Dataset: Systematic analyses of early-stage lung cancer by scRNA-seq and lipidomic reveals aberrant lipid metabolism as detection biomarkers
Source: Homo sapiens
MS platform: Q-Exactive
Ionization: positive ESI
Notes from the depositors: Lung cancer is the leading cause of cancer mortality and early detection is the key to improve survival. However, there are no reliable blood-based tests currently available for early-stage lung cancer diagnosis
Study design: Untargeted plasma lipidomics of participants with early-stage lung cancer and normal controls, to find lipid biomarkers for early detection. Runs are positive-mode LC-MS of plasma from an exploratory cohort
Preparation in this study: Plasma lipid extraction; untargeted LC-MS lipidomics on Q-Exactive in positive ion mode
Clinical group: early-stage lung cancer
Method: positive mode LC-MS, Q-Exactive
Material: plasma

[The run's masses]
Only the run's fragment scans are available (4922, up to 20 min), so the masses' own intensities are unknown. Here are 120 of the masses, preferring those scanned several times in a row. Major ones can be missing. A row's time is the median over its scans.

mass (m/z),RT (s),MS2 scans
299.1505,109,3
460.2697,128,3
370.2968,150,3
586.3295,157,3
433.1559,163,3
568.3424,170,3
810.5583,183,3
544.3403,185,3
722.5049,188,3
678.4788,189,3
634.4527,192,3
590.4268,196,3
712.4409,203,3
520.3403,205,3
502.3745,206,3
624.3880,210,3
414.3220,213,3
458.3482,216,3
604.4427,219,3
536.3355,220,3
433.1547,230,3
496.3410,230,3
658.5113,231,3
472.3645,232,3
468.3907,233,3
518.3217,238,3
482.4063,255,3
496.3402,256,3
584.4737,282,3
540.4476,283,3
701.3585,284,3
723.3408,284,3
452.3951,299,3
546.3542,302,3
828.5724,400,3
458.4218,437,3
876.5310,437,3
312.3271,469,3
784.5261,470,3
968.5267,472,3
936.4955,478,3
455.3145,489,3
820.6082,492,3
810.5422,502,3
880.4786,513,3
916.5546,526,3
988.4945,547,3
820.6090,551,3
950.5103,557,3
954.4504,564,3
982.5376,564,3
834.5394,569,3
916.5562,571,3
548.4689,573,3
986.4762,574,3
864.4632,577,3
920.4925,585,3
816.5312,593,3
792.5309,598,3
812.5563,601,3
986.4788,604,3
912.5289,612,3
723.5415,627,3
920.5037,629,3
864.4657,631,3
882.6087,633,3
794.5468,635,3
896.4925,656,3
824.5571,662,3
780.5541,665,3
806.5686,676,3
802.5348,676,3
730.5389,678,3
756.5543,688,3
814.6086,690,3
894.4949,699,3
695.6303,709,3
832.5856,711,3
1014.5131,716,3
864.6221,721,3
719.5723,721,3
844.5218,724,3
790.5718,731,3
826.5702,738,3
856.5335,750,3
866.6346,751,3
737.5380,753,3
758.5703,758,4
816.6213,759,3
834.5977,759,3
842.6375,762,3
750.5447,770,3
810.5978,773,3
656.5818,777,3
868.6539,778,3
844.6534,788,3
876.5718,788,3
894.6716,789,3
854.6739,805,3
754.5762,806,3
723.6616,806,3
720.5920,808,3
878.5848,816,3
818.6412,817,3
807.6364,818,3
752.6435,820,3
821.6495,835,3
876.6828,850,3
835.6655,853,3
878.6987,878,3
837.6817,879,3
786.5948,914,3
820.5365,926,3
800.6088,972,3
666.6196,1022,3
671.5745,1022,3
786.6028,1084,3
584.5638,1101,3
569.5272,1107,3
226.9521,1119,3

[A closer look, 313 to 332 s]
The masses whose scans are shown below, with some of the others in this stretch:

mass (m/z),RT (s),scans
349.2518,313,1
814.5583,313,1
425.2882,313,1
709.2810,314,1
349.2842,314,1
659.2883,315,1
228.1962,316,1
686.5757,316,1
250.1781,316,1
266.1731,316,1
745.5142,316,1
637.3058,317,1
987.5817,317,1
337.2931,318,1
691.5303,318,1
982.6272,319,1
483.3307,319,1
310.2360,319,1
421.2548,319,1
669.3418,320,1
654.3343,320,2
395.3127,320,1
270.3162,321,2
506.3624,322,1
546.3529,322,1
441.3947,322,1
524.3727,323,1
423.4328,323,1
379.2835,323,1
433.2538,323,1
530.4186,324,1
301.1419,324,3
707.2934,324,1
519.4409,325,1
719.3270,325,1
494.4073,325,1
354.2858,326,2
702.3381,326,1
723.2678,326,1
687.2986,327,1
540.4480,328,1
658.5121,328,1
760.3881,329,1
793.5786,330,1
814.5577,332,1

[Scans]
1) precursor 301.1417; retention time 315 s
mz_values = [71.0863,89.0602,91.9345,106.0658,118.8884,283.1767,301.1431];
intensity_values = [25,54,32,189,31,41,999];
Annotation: Small ions: 106.0658 C7H8N+, 89.0602 C4H9O2+, 71.0863 C5H11+.

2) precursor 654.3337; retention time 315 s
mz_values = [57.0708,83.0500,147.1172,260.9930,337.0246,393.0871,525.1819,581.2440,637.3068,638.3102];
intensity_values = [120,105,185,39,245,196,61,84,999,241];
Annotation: Fragment formulas: 637.3068 C33H51O8P2+, 393.0871 C15H23O8P2+, 147.1172 C11H15+, 57.0708 C4H9+. [M+NH4]+ of C33H50O8P2; best candidate, uncertain: CC(C)(C)c1ccc(OP2(=O)OCC3(CO2)COP(=O)(Oc2ccc(C(C)(C)C)cc2C(C)(C)C)OC3)c(C(C)(C)C)c1.
Ranked candidates for C33H50O8P2 [M+NH4]+: CC(C)(C)c1ccc(OP2(=O)OCC3(CO2)COP(=O)(Oc2ccc(C(C)(C)C)cc2C(C)(C)C)OC3)c(C(C)(C)C)c1, p=0.63 | other, p=0.37

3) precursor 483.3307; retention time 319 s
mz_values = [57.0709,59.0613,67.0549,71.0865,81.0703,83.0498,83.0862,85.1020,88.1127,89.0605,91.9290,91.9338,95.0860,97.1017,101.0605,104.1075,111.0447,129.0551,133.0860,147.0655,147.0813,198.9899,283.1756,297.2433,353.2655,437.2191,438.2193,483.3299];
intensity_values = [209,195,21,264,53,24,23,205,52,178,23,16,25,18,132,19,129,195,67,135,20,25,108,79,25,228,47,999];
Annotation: Small ions: 89.0605 C4H9O2+, 85.1020 C6H13+, 71.0865 C5H11+, 59.0613 C2H7N2+, 57.0709 C4H9+.

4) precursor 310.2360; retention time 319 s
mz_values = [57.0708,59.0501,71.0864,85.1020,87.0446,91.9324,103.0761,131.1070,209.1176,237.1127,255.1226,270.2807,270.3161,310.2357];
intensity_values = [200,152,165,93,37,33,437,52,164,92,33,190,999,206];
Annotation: Best ion formula, uncertain: C18H32NO3+. The call may need more than this one scan.

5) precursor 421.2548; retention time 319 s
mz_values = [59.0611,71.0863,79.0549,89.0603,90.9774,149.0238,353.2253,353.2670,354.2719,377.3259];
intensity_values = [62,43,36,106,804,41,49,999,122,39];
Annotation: Small ions: 89.0603 C4H9O2+, 59.0611 C2H7N2+.

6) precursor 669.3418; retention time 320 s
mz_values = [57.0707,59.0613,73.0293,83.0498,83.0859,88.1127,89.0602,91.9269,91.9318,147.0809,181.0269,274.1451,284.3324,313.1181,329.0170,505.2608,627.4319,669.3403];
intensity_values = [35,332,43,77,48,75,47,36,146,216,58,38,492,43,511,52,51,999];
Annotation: Small ions: 89.0602 C4H9O2+, 88.1127 C5H14N+, 83.0859 C6H11+, 73.0293 C3H5O2+, 59.0613 C2H7N2+.

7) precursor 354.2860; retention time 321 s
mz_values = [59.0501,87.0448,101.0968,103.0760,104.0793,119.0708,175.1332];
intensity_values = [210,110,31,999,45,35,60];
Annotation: Peaks explained: 103.0760 C5H11O2+, 59.0501 C3H7O+. C17H40NO6+; most likely C17H36O6 as [M+NH4]+. No structure assigned. Class: Organooxygen compounds.
Ranked candidates for C17H36O6 [M+NH4]+: CCCCOCCOCCOCOCCOCCOCCCC, p=0.42 | other, p=0.58

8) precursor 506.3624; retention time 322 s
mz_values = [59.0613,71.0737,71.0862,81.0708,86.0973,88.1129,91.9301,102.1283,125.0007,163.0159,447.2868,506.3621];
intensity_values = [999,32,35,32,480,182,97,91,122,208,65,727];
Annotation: Best ion formula, uncertain: C26H53NO6P+. This scan alone may not settle the call.

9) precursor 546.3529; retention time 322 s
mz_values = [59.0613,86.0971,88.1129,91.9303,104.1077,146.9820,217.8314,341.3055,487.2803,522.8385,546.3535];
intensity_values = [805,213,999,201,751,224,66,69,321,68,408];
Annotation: Fragments: 487.2803 C23H45NaO7P+, 341.3055 C21H41O3+, 146.9820 C2H5NaO4P+, 104.1077 C5H14NO+, 88.1129 C5H14N+, 86.0971 C5H12N+. Probably LPC 18:0, C26H54NO7P, as [M+Na]+.

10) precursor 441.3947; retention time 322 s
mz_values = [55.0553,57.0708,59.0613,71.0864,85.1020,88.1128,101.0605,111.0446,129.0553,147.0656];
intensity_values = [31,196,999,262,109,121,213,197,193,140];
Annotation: Fragments: 147.0656 C6H11O4+, 129.0553 C6H9O3+, 111.0446 C6H7O2+, 101.0605 C5H9O2+, 71.0864 C5H11+, 57.0708 C4H9+. C27H53O4+; most likely C27H52O4 as [M+H]+. No structure assigned.
Ranked candidates for C27H52O4 [M+H]+: CCCCCCCCCCCCCOC(=O)CCCCC(=O)OCCCCCCCC (in silico), p=0.14 | other, p=0.86

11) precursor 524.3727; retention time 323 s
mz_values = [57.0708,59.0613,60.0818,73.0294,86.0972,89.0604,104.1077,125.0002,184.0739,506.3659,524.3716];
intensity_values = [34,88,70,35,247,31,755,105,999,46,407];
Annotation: Peaks explained: 184.0739 C5H15NO4P+, 104.1077 C5H14NO+, 86.0972 C5H12N+. [M+H]+ of LPC 18:0, C26H54NO7P (rule-based lipid annotation). The spectrum gives chain length, not branching or attachment site.

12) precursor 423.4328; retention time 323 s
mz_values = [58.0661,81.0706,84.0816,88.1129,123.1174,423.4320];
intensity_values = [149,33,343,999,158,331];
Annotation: Fragments: 88.1129 C5H14N+, 84.0816 C5H10N+. Likely N-(2,2,6,6-tetramethylpiperidin-4-yl)octadecanamide, CCCCCCCCCCCCCCCCCC(=O)NC1CC(C)(C)NC(C)(C)C1 or a close isomer (C27H54N2O, [M+H]+).

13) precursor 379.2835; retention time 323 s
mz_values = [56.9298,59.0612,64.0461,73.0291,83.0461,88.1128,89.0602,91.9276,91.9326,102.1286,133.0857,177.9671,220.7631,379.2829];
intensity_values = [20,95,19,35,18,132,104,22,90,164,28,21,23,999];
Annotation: Best ion formula, uncertain: C23H39O4+. May be an in-source fragment.

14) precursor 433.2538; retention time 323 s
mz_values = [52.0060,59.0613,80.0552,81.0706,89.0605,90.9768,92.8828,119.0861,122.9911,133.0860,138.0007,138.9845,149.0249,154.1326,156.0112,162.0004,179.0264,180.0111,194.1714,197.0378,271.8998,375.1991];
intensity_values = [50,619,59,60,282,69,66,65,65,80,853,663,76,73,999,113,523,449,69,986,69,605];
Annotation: Formula candidates: C24H37N2O3S+ 0.10. Small ions: 119.0861 C9H11+, 89.0605 C4H9O2+, 81.0706 C6H9+, 59.0613 C2H7N2+.

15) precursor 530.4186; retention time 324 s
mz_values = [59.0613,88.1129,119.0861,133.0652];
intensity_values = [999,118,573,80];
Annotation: Small ions: 119.0861 C9H11+, 88.1129 C5H14N+, 59.0613 C2H7N2+.

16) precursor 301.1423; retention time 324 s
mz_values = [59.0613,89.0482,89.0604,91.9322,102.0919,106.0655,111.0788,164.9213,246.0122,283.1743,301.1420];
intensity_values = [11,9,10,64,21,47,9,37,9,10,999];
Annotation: Small ions: 106.0655 C7H8N+, 89.0604 C4H9O2+, 59.0613 C2H7N2+.

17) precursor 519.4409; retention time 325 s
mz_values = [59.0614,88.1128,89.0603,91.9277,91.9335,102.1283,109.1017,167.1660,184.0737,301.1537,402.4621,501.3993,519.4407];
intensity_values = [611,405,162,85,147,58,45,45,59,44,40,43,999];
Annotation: Ion formula C31H60NaO4+; adduct and structure open. This ion alone may not settle the call. Some main peaks are unassigned, so the spectrum may be mixed.

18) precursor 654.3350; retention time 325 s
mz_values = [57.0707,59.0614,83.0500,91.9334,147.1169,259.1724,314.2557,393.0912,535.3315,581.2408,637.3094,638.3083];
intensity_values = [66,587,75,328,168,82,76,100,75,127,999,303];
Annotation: Best ion formula, uncertain: C33H54NO8P2+. This scan alone may not settle the call.

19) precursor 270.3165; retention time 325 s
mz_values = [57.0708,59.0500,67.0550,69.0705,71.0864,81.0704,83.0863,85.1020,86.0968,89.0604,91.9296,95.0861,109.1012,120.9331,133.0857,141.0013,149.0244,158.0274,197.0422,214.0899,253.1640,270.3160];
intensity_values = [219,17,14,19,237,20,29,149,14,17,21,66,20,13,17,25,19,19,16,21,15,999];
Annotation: Peaks explained: 85.1020 C6H13+, 71.0864 C5H11+, 57.0708 C4H9+. Ion formula C18H40N+; adduct and structure open. Class: Organonitrogen compounds.

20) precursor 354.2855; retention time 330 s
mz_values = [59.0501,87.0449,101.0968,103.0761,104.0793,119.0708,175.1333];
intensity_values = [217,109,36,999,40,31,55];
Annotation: Fragments: 175.1333 C9H19O3+, 103.0761 C5H11O2+, 87.0449 C4H7O2+, 59.0501 C3H7O+. C17H40NO6+; most likely C17H36O6 as [M+NH4]+. No structure assigned. Class: Organooxygen compounds.
Ranked candidates for C17H36O6 [M+NH4]+: CCCCOCCOCCOCOCCOCCOCCCC, p=0.42 | other, p=0.58

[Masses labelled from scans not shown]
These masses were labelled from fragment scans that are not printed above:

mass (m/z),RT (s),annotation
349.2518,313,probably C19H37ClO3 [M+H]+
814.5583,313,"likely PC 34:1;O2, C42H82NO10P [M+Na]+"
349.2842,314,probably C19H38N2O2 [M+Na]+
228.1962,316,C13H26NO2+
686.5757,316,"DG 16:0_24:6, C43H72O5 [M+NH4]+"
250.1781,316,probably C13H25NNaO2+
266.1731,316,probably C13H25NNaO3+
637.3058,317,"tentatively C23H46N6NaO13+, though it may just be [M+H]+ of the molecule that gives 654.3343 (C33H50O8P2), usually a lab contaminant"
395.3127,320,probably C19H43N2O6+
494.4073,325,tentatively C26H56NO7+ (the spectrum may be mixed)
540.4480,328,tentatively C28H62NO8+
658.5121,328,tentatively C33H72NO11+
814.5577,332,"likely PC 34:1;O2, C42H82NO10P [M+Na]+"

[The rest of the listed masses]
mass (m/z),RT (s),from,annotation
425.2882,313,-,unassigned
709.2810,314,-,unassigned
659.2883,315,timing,"probably [M+Na]+ of the molecule that gives 654.3343 (C33H50O8P2), usually a lab contaminant"
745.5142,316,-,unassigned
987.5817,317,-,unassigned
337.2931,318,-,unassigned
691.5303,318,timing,probably [M+Na]+ of the molecule that gives 686.5757 (DG 16:0_24:6)
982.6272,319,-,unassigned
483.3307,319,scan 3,unassigned
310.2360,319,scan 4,tentatively C18H32NO3+
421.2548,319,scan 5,unassigned
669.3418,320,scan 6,unassigned
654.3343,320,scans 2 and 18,"tentatively CC(C)(C)c1ccc(OP2(=O)OCC3(CO2)COP(=O)(Oc2ccc(C(C)(C)C)cc2C(C)(C)C)OC3)c(C(C)(C)C)c1, C33H50O8P2 [M+NH4]+, usually a lab contaminant"
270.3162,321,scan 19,C18H40N+
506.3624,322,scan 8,tentatively C26H53NO6P+
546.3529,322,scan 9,"likely LPC 18:0, C26H54NO7P [M+Na]+"
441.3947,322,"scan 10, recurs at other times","probably C27H52O4 [M+H]+ (perhaps background, or a peak's tail)"
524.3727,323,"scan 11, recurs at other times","LPC 18:0, C26H54NO7P [M+H]+ (perhaps background, or a peak's tail)"
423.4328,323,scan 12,"likely N-(2,2,6,6-tetramethylpiperidin-4-yl)octadecanamide or an isomer, C27H54N2O [M+H]+, usually a lab contaminant"
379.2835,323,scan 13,tentatively C23H39O4+
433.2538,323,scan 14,unassigned
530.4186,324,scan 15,unassigned
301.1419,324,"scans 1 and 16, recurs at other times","unassigned (perhaps background, or a peak's tail)"
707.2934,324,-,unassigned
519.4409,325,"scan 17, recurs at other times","probably C31H60NaO4+ (the spectrum may be mixed) (perhaps background, or a peak's tail)"
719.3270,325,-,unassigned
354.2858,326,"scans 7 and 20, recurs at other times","probably C17H36O6 [M+NH4]+ (perhaps background, or a peak's tail)"
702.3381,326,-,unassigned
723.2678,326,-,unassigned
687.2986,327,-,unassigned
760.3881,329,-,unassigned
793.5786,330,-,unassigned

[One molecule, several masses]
- At 316 s, 2 masses probably come from one molecule, DG 16:0_24:6 (C43H72O5): 686.5757 [M+NH4]+ and 691.5303 [M+Na]+.
- At 320 s, 2 masses probably come from one molecule, tentatively CC(C)(C)c1ccc(OP2(=O)OCC3(CO2)COP(=O)(Oc2ccc(C(C)(C)C)cc2C(C)(C)C)OC3)c(C(C)(C)C)c1 (C33H50O8P2), usually a lab contaminant: 654.3343 [M+NH4]+ and 659.2883 [M+Na]+.